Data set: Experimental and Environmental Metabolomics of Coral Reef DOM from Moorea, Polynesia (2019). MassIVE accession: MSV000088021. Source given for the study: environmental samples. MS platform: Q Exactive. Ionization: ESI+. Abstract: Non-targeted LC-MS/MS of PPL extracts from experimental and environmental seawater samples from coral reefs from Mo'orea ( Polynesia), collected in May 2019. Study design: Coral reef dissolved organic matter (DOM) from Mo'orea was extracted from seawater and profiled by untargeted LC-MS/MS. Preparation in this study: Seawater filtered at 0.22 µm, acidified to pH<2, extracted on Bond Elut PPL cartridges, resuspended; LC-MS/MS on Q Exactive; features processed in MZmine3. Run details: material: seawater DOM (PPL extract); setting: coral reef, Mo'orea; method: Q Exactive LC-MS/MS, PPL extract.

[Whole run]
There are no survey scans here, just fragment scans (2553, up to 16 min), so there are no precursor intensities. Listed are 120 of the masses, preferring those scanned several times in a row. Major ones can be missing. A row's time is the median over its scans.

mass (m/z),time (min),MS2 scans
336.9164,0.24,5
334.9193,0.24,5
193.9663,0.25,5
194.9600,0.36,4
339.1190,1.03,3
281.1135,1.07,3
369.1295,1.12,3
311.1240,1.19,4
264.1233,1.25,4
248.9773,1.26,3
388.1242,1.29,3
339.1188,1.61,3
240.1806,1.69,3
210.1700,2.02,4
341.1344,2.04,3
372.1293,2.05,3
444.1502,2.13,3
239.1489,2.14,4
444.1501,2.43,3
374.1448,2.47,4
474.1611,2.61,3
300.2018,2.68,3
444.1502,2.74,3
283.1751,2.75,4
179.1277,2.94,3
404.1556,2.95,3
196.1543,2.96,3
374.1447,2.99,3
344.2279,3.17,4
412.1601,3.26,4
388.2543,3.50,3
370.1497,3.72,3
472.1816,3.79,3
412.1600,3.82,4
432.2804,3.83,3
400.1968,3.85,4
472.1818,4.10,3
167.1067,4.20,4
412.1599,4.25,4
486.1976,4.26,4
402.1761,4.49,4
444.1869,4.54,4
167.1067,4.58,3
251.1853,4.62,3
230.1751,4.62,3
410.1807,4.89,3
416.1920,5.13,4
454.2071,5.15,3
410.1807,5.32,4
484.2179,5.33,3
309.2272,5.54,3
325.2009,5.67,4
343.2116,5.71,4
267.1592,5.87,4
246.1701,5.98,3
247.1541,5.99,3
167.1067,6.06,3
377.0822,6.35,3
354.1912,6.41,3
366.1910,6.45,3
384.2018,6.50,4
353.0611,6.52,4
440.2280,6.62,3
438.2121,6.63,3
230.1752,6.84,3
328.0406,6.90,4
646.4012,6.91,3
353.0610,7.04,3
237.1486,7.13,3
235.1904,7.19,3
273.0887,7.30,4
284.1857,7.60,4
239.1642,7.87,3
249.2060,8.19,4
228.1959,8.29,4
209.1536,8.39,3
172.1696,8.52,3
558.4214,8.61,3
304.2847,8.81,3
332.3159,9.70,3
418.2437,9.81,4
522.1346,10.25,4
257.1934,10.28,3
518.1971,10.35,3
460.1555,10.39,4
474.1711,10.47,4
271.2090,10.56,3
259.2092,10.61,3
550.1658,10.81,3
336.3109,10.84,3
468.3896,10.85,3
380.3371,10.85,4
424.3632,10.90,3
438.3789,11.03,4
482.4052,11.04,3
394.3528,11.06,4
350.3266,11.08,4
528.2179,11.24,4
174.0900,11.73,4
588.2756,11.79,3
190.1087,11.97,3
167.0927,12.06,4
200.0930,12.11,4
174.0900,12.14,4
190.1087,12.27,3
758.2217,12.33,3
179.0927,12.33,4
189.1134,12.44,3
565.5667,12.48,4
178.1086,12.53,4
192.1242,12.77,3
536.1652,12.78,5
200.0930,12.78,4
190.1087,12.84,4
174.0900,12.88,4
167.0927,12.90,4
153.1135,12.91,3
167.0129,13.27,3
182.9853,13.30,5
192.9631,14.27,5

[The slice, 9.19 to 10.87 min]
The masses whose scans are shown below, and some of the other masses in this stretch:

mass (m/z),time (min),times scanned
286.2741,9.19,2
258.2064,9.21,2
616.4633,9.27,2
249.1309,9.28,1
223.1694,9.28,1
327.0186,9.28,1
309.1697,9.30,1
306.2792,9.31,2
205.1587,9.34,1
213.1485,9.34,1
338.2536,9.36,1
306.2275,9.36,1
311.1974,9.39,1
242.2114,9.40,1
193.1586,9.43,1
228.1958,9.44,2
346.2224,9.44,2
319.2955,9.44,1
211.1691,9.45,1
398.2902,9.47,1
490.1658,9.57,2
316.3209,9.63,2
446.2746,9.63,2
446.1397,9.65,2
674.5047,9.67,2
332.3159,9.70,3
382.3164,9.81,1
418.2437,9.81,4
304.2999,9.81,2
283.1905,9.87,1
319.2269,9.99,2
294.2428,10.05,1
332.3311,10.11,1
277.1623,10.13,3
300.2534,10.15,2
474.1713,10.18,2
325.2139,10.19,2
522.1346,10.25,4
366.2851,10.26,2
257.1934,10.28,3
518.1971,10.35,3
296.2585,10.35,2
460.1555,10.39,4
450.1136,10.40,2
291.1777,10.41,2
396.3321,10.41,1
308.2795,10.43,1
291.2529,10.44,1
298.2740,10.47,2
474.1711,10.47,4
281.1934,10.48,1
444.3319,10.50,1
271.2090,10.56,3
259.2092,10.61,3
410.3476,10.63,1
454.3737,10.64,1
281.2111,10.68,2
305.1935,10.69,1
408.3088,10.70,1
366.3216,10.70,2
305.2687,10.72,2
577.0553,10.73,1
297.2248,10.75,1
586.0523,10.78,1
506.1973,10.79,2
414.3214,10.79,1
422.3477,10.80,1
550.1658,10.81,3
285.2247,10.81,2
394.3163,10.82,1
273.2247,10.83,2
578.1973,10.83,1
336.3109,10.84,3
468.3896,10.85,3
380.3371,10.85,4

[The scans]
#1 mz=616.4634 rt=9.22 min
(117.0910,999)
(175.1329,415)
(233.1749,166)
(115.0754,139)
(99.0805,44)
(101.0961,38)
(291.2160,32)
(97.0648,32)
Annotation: PPG (10), CC(O)COC(C)COC(C)COC(C)COC(C)COC(C)COC(C)COC(C)COC(C)COC(C)CO or a close isomer (C30H62O11, [M+NH4]+). Confidence 0.95.
Assigned peaks: m/z 233.1749 C12H25O4+; m/z 175.1329 C9H19O3+; m/z 117.0910 C6H13O2+; m/z 115.0754 C6H11O2+; m/z 99.0805 C6H11O+
Chance of each structure for C30H62O11 [M+NH4]+: PPG (10), CC(O)COC(C)COC(C)COC(C)COC(C)COC(C)COC(C)COC(C)COC(C)COC(C)CO: 0.48; CC(O)COC(C)COC(C)COC(C)COC(C)COCC(C)OCC(C)OCC(C)OCC(C)OCC(C)O: 0.10; other: 0.42

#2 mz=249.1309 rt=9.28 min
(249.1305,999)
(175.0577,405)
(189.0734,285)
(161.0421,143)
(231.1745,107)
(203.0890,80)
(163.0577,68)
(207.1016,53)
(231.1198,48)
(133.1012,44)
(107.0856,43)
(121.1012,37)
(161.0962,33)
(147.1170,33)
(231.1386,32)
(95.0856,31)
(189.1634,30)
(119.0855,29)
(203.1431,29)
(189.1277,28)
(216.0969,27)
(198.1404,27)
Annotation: Ion formula C15H21OS+; adduct and structure open. Confidence 0.91.
Assigned peaks: m/z 249.1305 C15H21OS+ (precursor); m/z 231.1198 C15H19S+; m/z 203.1431 C14H19O+; m/z 203.0890 C13H15S+; m/z 189.1634 C14H21+; m/z 189.1277 C13H17O+; m/z 189.0734 C12H13S+; m/z 175.0577 C11H11S+; m/z 163.0577 C10H11S+; m/z 161.0962 C11H13O+; m/z 161.0421 C10H9S+; m/z 147.1170 C11H15+; m/z 133.1012 C10H13+; m/z 121.1012 C9H13+; m/z 119.0855 C9H11+; m/z 107.0856 C8H11+; m/z 95.0856 C7H11+

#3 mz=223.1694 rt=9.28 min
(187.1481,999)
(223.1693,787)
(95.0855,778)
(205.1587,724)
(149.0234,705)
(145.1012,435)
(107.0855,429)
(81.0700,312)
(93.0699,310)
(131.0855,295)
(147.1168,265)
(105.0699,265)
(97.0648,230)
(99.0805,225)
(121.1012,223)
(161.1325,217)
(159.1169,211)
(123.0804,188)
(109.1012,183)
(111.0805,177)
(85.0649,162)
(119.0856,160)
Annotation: Level 3: related to the [M+H-H2O]+ ion of 5-hydroxyculmorin, CC1(C)C(O)CCC2(C)C3C(O)CC2(C)C(O)C31, with -CH2 (-14.0157 Da). Ion formula C14H23O2+. The link is tentative.
Assigned peaks: m/z 223.1693 C14H23O2+ (precursor); m/z 205.1587 C14H21O+; m/z 187.1481 C14H19+; m/z 161.1325 C12H17+; m/z 159.1169 C12H15+; m/z 147.1168 C11H15+; m/z 145.1012 C11H13+; m/z 123.0804 C8H11O+; m/z 121.1012 C9H13+; m/z 119.0856 C9H11+; m/z 111.0805 C7H11O+; m/z 109.1012 C8H13+; m/z 107.0855 C8H11+; m/z 105.0699 C8H9+; m/z 99.0805 C6H11O+; m/z 97.0648 C6H9O+; m/z 95.0855 C7H11+; m/z 93.0699 C7H9+; m/z 85.0649 C5H9O+; m/z 81.0700 C6H9+

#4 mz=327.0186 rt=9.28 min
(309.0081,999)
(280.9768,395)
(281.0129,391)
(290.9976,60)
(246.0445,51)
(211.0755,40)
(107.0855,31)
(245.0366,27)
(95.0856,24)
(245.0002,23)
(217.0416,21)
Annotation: C15H13Cl2O4+; most likely C15H12Cl2O4 as [M+H]+. No structure assigned. Confidence 0.97.
Assigned peaks: m/z 309.0081 C15H11Cl2O3+; m/z 290.9976 C15H9Cl2O2+; m/z 281.0129 C14H11Cl2O2+; m/z 280.9768 C13H7Cl2O3+; m/z 211.0755 C14H11O2+

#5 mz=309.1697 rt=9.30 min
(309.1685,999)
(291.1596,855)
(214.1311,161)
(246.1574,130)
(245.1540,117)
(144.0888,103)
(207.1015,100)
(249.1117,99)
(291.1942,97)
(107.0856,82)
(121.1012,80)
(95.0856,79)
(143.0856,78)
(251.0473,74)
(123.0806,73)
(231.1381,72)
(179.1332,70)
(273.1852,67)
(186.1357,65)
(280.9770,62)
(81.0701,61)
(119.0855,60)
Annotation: Ion formula C17H25O5+; adduct and structure open. Confidence 0.99.
Assigned peaks: m/z 309.1685 C17H25O5+ (precursor); m/z 291.1596 C17H23O4+; m/z 249.1117 C14H17O4+; m/z 245.1540 C16H21O2+; m/z 231.1381 C15H19O2+; m/z 207.1015 C12H15O3+; m/z 143.0856 C11H11+; m/z 123.0806 C8H11O+; m/z 121.1012 C9H13+; m/z 119.0855 C9H11+; m/z 107.0856 C8H11+; m/z 95.0856 C7H11+; m/z 81.0701 C6H9+

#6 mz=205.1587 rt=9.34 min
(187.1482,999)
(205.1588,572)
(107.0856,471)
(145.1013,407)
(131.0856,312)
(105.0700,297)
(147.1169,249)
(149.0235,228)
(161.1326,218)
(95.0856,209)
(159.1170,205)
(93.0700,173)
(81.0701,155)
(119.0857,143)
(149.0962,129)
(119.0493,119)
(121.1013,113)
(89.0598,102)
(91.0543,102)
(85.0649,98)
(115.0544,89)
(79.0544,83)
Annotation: Ion formula C14H21O+; adduct and structure open. Confidence 1.00.
Assigned peaks: m/z 205.1588 C14H21O+ (precursor); m/z 187.1482 C14H19+; m/z 161.1326 C12H17+; m/z 159.1170 C12H15+; m/z 149.0962 C10H13O+; m/z 147.1169 C11H15+; m/z 145.1013 C11H13+; m/z 131.0856 C10H11+; m/z 121.1013 C9H13+; m/z 119.0857 C9H11+; m/z 119.0493 C8H7O+; m/z 107.0856 C8H11+; m/z 105.0700 C8H9+; m/z 95.0856 C7H11+; m/z 93.0700 C7H9+; m/z 91.0543 C7H7+; m/z 85.0649 C5H9O+; m/z 81.0701 C6H9+; m/z 79.0544 C6H7+

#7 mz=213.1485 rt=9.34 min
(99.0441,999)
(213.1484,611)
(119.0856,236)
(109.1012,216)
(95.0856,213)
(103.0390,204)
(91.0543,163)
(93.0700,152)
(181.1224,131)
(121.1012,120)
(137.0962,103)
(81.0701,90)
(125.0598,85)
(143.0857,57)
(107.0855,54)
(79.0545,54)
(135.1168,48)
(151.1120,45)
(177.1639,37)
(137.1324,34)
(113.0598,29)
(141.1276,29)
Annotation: Ion formula C12H21O3+; adduct and structure open. Confidence 1.00.
Assigned peaks: m/z 213.1484 C12H21O3+ (precursor); m/z 181.1224 C11H17O2+; m/z 151.1120 C10H15O+; m/z 143.0857 C11H11+; m/z 137.0962 C9H13O+; m/z 135.1168 C10H15+; m/z 125.0598 C7H9O2+; m/z 121.1012 C9H13+; m/z 119.0856 C9H11+; m/z 109.1012 C8H13+; m/z 107.0855 C8H11+; m/z 103.0390 C4H7O3+; m/z 99.0441 C5H7O2+; m/z 95.0856 C7H11+; m/z 93.0700 C7H9+; m/z 91.0543 C7H7+; m/z 81.0701 C6H9+; m/z 79.0545 C6H7+

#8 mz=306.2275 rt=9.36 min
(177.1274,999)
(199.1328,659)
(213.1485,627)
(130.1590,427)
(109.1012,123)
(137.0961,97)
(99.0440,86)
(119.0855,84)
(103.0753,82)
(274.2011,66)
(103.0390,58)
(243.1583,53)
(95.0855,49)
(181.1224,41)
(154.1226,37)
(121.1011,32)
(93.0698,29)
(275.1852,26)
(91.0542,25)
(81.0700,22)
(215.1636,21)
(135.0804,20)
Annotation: Ion formula C15H32NO5+; adduct and structure open. This ion alone may not settle the call. Confidence 0.95.
Assigned peaks: m/z 274.2011 C14H28NO4+; m/z 243.1583 C13H23O4+; m/z 213.1485 C12H21O3+; m/z 177.1274 C12H17O+; m/z 137.0961 C9H13O+; m/z 119.0855 C9H11+; m/z 109.1012 C8H13+; m/z 103.0753 C5H11O2+; m/z 103.0390 C4H7O3+; m/z 99.0440 C5H7O2+; m/z 95.0855 C7H11+

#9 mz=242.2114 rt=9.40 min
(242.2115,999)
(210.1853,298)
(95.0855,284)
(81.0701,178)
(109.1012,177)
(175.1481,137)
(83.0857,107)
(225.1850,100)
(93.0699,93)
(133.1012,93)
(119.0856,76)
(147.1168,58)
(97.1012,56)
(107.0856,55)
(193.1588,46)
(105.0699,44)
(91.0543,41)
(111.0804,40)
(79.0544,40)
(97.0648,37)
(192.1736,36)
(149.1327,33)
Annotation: Ion formula C14H28NO2+; adduct and structure open. Confidence 1.00.
Assigned peaks: m/z 242.2115 C14H28NO2+ (precursor); m/z 225.1850 C14H25O2+; m/z 210.1853 C13H24NO+; m/z 193.1588 C13H21O+; m/z 175.1481 C13H19+; m/z 149.1327 C11H17+; m/z 147.1168 C11H15+; m/z 133.1012 C10H13+; m/z 119.0856 C9H11+; m/z 111.0804 C7H11O+; m/z 109.1012 C8H13+; m/z 107.0856 C8H11+; m/z 105.0699 C8H9+; m/z 97.1012 C7H13+; m/z 97.0648 C6H9O+; m/z 95.0855 C7H11+; m/z 93.0699 C7H9+; m/z 91.0543 C7H7+; m/z 83.0857 C6H11+; m/z 81.0701 C6H9+; m/z 79.0544 C6H7+

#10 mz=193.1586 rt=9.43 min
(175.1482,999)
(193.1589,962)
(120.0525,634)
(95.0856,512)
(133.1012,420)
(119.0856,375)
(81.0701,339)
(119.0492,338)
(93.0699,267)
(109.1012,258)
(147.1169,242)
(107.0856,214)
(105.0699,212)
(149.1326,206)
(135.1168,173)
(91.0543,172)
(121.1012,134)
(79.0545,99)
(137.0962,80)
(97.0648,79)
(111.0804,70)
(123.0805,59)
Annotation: Ion formula C13H21O+; adduct and structure open. Possibly formed in the source. Confidence 1.00.
Assigned peaks: m/z 193.1589 C13H21O+ (precursor); m/z 175.1482 C13H19+; m/z 149.1326 C11H17+; m/z 147.1169 C11H15+; m/z 137.0962 C9H13O+; m/z 135.1168 C10H15+; m/z 133.1012 C10H13+; m/z 123.0805 C8H11O+; m/z 121.1012 C9H13+; m/z 119.0856 C9H11+; m/z 111.0804 C7H11O+; m/z 109.1012 C8H13+; m/z 107.0856 C8H11+; m/z 105.0699 C8H9+; m/z 97.0648 C6H9O+; m/z 95.0856 C7H11+; m/z 93.0699 C7H9+; m/z 91.0543 C7H7+; m/z 81.0701 C6H9+; m/z 79.0545 C6H7+

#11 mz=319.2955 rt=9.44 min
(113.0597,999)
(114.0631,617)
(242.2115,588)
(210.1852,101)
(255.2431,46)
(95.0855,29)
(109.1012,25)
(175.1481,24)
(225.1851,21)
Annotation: Ion formula C17H39N2O3+; adduct and structure open. This ion alone may not settle the call. Confidence 0.92.
Assigned peaks: m/z 255.2431 C15H31N2O+; m/z 242.2115 C14H28NO2+; m/z 113.0597 C6H9O2+

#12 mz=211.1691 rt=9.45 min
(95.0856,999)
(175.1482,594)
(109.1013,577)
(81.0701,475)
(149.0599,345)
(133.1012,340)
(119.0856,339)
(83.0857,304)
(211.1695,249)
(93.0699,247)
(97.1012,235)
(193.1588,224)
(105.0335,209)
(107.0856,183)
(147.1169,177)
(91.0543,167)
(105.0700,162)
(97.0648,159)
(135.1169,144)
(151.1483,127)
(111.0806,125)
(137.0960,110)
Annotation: Ion formula C13H23O2+; adduct and structure open. Confidence 1.00.
Assigned peaks: m/z 211.1695 C13H23O2+ (precursor); m/z 193.1588 C13H21O+; m/z 175.1482 C13H19+; m/z 151.1483 C11H19+; m/z 147.1169 C11H15+; m/z 137.0960 C9H13O+; m/z 135.1169 C10H15+; m/z 133.1012 C10H13+; m/z 111.0806 C7H11O+; m/z 109.1013 C8H13+; m/z 107.0856 C8H11+; m/z 105.0700 C8H9+; m/z 97.1012 C7H13+; m/z 97.0648 C6H9O+; m/z 95.0856 C7H11+; m/z 93.0699 C7H9+; m/z 91.0543 C7H7+; m/z 83.0857 C6H11+; m/z 81.0701 C6H9+

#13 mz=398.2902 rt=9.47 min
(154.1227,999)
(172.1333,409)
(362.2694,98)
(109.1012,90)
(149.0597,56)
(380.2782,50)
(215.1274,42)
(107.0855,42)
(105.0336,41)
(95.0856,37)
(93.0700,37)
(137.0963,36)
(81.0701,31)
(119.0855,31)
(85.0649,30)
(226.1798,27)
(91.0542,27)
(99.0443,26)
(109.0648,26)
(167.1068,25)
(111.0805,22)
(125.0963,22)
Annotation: C22H40NO5+; most likely C22H39NO5 as [M+H]+. No structure assigned. Confidence 0.96.
Assigned peaks: m/z 362.2694 C22H36NO3+; m/z 215.1274 C11H19O4+; m/z 172.1333 C9H18NO2+; m/z 154.1227 C9H16NO+; m/z 149.0597 C9H9O2+; m/z 109.1012 C8H13+; m/z 107.0855 C8H11+; m/z 105.0336 C7H5O+
Chance of each structure for C22H39NO5 [M+H]+: O=C(O)CCCCCCCCCCCC(=O)NCC1(CC(=O)O)CCCCC1 (in silico): 0.10; other: 0.90

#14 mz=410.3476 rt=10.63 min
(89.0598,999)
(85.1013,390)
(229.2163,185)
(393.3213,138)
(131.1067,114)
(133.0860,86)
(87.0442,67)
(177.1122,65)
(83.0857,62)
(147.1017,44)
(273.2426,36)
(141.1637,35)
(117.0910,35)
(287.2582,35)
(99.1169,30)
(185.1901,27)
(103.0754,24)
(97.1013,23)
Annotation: Tentatively 2-[2-[2-[2-(2-undecoxyethoxy)ethoxy]ethoxy]ethoxy]ethanol, CCCCCCCCCCCOCCOCCOCCOCCOCCO or a related isomer (C21H44O6, [M+NH4]+). Confidence 0.51. Class: Organooxygen compounds.
Assigned peaks: m/z 393.3213 C21H45O6+; m/z 147.1017 C7H15O3+; m/z 131.1067 C7H15O2+; m/z 87.0442 C4H7O2+; m/z 85.1013 C6H13+; m/z 83.0857 C6H11+

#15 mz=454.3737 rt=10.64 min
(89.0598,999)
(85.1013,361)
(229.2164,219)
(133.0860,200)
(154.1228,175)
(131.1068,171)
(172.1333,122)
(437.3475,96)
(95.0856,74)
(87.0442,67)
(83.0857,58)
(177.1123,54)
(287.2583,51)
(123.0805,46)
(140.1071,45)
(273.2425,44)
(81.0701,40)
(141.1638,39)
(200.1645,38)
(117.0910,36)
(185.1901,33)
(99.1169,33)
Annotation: Tentatively CCCCCCCCCCCOCCOCCOCCOCCOCCOCCO or a related isomer (C23H48O7, [M+NH4]+). Confidence 0.51.
Assigned peaks: m/z 437.3475 C23H49O7+; m/z 229.2164 C14H29O2+; m/z 177.1123 C8H17O4+; m/z 172.1333 C9H18NO2+; m/z 154.1228 C9H16NO+; m/z 133.0860 C6H13O3+; m/z 131.1068 C7H15O2+; m/z 123.0805 C8H11O+; m/z 95.0856 C7H11+; m/z 89.0598 C4H9O2+; m/z 87.0442 C4H7O2+; m/z 85.1013 C6H13+; m/z 83.0857 C6H11+

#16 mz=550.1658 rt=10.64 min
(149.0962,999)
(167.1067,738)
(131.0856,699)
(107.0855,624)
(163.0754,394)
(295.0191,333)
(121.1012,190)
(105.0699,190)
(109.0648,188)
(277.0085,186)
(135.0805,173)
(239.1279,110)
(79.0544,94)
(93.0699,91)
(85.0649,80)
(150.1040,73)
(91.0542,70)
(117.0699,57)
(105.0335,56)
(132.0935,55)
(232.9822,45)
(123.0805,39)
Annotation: Small ions: 167.1067 C10H15O2+, 149.0962 C10H13O+, 135.0805 C9H11O+, 131.0856 C10H11+, 121.1012 C9H13+, 117.0699 C9H9+, 109.0648 C7H9O+, 107.0855 C8H11+, 105.0699 C8H9+, 93.0699 C7H9+, 91.0542 C7H7+, 85.0649 C5H9O+, 79.0544 C6H7+. Formula: undetermined. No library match.

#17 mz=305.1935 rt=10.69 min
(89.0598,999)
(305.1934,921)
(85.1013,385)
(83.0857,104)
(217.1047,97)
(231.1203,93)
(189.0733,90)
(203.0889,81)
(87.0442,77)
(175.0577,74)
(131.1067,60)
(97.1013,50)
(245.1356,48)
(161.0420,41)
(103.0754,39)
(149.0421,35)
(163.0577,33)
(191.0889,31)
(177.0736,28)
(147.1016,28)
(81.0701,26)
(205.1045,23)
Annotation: Tentative composition C19H29OS+. A better scan would help confirm this.

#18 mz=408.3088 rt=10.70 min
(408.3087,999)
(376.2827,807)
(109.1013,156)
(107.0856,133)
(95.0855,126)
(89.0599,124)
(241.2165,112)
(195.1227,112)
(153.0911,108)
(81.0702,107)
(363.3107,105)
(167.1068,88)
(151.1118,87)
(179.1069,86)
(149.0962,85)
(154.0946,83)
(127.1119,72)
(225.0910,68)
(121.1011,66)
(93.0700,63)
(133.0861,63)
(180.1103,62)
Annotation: Tentative composition C22H43NNaO4+. This ion alone may not settle the call. Confidence 0.78.
Assigned peaks: m/z 408.3087 C22H43NNaO4+ (precursor); m/z 376.2827 C21H39NNaO3+; m/z 241.2165 C15H29O2+; m/z 179.1069 C11H15O2+; m/z 167.1068 C10H15O2+; m/z 153.0911 C9H13O2+; m/z 151.1118 C10H15O+; m/z 149.0962 C10H13O+; m/z 127.1119 C8H15O+; m/z 121.1011 C9H13+; m/z 109.1013 C8H13+; m/z 107.0856 C8H11+; m/z 95.0855 C7H11+; m/z 93.0700 C7H9+; m/z 81.0702 C6H9+

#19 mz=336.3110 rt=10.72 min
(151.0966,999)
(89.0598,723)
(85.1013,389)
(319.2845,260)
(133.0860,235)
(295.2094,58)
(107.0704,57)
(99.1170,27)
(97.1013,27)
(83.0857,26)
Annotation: [M+NH4]+ of C18H38O4; probably Triethylene Glycol Monododecyl Ether, CCCCCCCCCCCCOCCOCCOCCO or a near isomer. Confidence 0.72. Class: Organooxygen compounds.
Assigned peaks: m/z 319.2845 C18H39O4+; m/z 151.0966 C6H15O4+; m/z 107.0704 C4H11O3+; m/z 85.1013 C6H13+

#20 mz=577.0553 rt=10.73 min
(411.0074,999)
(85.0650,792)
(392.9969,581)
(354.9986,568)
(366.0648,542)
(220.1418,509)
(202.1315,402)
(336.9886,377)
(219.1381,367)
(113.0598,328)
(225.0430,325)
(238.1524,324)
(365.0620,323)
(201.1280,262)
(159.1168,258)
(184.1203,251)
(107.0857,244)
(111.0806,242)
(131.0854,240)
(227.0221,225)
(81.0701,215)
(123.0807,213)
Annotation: Small ions: 159.1168 C12H15+, 131.0854 C10H11+, 123.0807 C8H11O+, 113.0598 C6H9O2+, 111.0806 C7H11O+, 107.0857 C8H11+, 85.0650 C5H9O+, 81.0701 C6H9+. Formula: undetermined. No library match.

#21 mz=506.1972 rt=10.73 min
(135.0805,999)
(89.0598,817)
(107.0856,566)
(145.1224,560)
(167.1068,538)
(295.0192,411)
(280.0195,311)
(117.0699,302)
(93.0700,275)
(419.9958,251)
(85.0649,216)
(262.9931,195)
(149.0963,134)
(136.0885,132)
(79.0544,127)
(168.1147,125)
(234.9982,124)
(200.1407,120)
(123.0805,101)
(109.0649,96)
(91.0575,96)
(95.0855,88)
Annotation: Small ions: 167.1068 C10H15O2+, 149.0963 C10H13O+, 145.1224 C8H17O2+, 135.0805 C9H11O+, 123.0805 C8H11O+, 117.0699 C9H9+, 109.0649 C7H9O+, 107.0856 C8H11+, 95.0855 C7H11+, 93.0700 C7H9+, 89.0598 C4H9O2+, 85.0649 C5H9O+, 79.0544 C6H7+. Commonly read as 89.0598 (polyethylene glycol unit), though other structures fit. Formula: undetermined. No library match.

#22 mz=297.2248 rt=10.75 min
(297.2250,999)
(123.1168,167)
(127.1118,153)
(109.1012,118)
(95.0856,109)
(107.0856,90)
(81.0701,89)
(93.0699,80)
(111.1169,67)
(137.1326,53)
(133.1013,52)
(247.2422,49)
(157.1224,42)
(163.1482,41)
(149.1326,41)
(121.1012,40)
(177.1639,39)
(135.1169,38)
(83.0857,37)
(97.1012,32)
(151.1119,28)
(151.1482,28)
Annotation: Tentative composition C18H33OS+. Confidence 0.64.
Assigned peaks: m/z 297.2250 C18H33OS+ (precursor); m/z 247.2422 C18H31+; m/z 177.1639 C13H21+; m/z 163.1482 C12H19+; m/z 151.1482 C11H19+; m/z 151.1119 C10H15O+; m/z 149.1326 C11H17+; m/z 137.1326 C10H17+; m/z 135.1169 C10H15+; m/z 133.1013 C10H13+; m/z 127.1118 C8H15O+; m/z 123.1168 C9H15+; m/z 121.1012 C9H13+; m/z 111.1169 C8H15+; m/z 109.1012 C8H13+; m/z 107.0856 C8H11+; m/z 97.1012 C7H13+; m/z 95.0856 C7H11+; m/z 93.0699 C7H9+; m/z 83.0857 C6H11+; m/z 81.0701 C6H9+

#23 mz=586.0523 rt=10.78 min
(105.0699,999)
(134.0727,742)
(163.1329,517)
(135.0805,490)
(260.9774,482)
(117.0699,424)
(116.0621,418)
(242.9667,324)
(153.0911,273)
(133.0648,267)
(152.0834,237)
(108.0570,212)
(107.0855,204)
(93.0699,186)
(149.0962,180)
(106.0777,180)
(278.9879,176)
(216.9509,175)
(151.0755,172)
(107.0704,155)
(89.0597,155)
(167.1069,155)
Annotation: Small ions: 167.1069 C10H15O2+, 163.1329 C8H19O3+, 153.0911 C9H13O2+, 151.0755 C9H11O2+, 149.0962 C10H13O+, 135.0805 C9H11O+, 117.0699 C9H9+, 107.0855 C8H11+, 107.0704 C4H11O3+, 105.0699 C8H9+, 93.0699 C7H9+, 89.0597 C4H9O2+. Commonly read as 89.0597 (polyethylene glycol unit), though other structures fit. Formula: undetermined. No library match.

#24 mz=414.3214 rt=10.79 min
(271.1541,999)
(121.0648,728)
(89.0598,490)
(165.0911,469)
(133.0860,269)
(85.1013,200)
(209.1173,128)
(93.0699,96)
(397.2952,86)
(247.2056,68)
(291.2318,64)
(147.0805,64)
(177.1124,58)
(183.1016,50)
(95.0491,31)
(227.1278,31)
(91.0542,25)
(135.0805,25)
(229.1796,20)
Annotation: C23H44NO5+; most likely C23H40O5 as [M+NH4]+. No structure assigned. Confidence 1.00.
Assigned peaks: m/z 397.2952 C23H41O5+; m/z 271.1541 C14H23O5+; m/z 209.1173 C12H17O3+; m/z 183.1016 C10H15O3+; m/z 165.0911 C10H13O2+; m/z 147.0805 C10H11O+; m/z 121.0648 C8H9O+; m/z 93.0699 C7H9+; m/z 85.1013 C6H13+

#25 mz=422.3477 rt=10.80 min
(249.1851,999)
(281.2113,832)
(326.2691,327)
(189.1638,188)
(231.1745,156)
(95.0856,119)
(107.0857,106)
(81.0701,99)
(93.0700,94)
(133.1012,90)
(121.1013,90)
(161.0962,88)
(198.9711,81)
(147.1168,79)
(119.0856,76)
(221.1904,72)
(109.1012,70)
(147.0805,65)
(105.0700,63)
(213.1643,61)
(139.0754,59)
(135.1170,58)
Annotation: Tentative composition C22H48NO6+. A better scan would help confirm this. Some main peaks are unassigned, so the spectrum may be mixed.

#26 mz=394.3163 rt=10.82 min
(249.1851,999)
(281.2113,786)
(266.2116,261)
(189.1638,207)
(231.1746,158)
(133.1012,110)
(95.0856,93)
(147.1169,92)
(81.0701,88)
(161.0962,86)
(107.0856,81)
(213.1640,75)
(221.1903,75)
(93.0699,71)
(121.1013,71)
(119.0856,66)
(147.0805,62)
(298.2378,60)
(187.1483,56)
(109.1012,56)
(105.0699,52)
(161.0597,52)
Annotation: Ion formula C20H44NO6+; adduct and structure open. A better scan would help confirm this. Some main peaks are unassigned, so the spectrum may be mixed.

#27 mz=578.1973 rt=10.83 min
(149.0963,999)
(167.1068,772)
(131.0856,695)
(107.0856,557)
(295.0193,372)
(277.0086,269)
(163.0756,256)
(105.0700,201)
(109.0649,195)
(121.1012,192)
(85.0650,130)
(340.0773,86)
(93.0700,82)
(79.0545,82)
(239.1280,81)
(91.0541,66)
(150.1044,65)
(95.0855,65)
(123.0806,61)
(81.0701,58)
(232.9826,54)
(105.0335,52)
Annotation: Small ions: 167.1068 C10H15O2+, 149.0963 C10H13O+, 131.0856 C10H11+, 123.0806 C8H11O+, 121.1012 C9H13+, 109.0649 C7H9O+, 107.0856 C8H11+, 105.0700 C8H9+, 95.0855 C7H11+, 93.0700 C7H9+, 91.0541 C7H7+, 85.0650 C5H9O+, 81.0701 C6H9+, 79.0545 C6H7+. Tentative formulas, best first: C22H38NNaO13P+ 0.26. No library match.

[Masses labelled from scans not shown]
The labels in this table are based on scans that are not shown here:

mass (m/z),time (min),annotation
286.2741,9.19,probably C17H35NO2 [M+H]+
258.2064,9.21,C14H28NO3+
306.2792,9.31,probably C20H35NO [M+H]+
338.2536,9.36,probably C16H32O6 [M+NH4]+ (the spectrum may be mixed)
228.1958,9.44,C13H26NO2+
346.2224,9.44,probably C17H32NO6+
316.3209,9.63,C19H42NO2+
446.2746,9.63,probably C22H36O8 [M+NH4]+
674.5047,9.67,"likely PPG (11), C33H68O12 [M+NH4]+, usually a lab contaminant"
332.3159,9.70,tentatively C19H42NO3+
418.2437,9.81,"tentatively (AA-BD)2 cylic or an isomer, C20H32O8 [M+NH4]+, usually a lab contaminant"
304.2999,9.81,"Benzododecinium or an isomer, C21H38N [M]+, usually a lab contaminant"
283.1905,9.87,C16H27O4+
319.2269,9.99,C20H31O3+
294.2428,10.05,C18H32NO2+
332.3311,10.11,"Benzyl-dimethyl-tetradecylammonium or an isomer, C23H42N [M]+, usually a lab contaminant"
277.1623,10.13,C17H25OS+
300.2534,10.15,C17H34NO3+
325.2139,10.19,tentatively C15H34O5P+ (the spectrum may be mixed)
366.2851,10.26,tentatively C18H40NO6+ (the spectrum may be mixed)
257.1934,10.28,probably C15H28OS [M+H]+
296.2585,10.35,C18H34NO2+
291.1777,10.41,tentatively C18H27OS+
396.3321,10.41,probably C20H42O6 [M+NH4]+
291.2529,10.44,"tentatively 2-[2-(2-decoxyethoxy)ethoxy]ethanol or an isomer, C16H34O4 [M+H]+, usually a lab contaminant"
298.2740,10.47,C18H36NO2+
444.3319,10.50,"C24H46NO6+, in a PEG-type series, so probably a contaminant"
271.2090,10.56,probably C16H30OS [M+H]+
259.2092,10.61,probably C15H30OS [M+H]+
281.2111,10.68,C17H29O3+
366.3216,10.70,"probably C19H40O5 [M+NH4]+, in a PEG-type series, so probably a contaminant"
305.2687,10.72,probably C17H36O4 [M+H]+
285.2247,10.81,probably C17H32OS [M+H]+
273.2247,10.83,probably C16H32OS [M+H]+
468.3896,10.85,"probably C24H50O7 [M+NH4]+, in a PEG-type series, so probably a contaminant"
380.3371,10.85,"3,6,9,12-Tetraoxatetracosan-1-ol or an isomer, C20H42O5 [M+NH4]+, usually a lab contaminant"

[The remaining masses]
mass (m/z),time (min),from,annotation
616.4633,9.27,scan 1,"PPG (10) or an isomer, C30H62O11 [M+NH4]+, usually a lab contaminant"
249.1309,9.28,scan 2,C15H21OS+
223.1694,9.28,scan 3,C14H23O2+
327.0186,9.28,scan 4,probably C15H12Cl2O4 [M+H]+
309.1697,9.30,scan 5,C17H25O5+
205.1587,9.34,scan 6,C14H21O+
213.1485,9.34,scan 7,C12H21O3+
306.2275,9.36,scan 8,probably C15H32NO5+
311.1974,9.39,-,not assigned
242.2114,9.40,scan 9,C14H28NO2+
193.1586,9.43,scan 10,C13H21O+
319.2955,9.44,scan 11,probably C17H39N2O3+
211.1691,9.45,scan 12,C13H23O2+
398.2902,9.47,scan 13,probably C22H39NO5 [M+H]+
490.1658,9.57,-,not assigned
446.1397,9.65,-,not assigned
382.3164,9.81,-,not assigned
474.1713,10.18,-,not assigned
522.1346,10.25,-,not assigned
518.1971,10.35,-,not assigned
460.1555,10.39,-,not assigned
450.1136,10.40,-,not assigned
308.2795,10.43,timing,"probably [M+NH4]+ of the molecule that gives 291.2529 (tentatively 2-[2-(2-decoxyethoxy)ethoxy]ethanol or an isomer), usually a lab contaminant"
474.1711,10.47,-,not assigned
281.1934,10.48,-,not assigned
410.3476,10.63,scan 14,"tentatively 2-[2-[2-[2-(2-undecoxyethoxy)ethoxy]ethoxy]ethoxy]ethanol or an isomer, C21H44O6 [M+NH4]+, usually a lab contaminant"
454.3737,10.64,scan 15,"tentatively CCCCCCCCCCCOCCOCCOCCOCCOCCOCCO or an isomer, C23H48O7 [M+NH4]+, usually a lab contaminant"
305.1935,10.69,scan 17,tentatively C19H29OS+
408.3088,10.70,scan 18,tentatively C22H43NNaO4+
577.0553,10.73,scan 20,not assigned
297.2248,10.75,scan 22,tentatively C18H33OS+
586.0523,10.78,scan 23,not assigned
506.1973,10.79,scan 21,not assigned
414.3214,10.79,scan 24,probably C23H40O5 [M+NH4]+
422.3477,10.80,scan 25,tentatively C22H48NO6+ (the spectrum may be mixed)
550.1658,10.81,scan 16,not assigned
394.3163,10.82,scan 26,probably C20H44NO6+ (the spectrum may be mixed)
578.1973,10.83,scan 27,not assigned
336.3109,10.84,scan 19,"likely Triethylene Glycol Monododecyl Ether or an isomer, C18H38O4 [M+NH4]+, usually a lab contaminant"

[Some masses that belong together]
- At 10.44 min, 2 masses probably come from one molecule, tentatively 2-[2-(2-decoxyethoxy)ethoxy]ethanol or an isomer (C16H34O4), usually a lab contaminant: 291.2529 [M+H]+ and 308.2795 [M+NH4]+.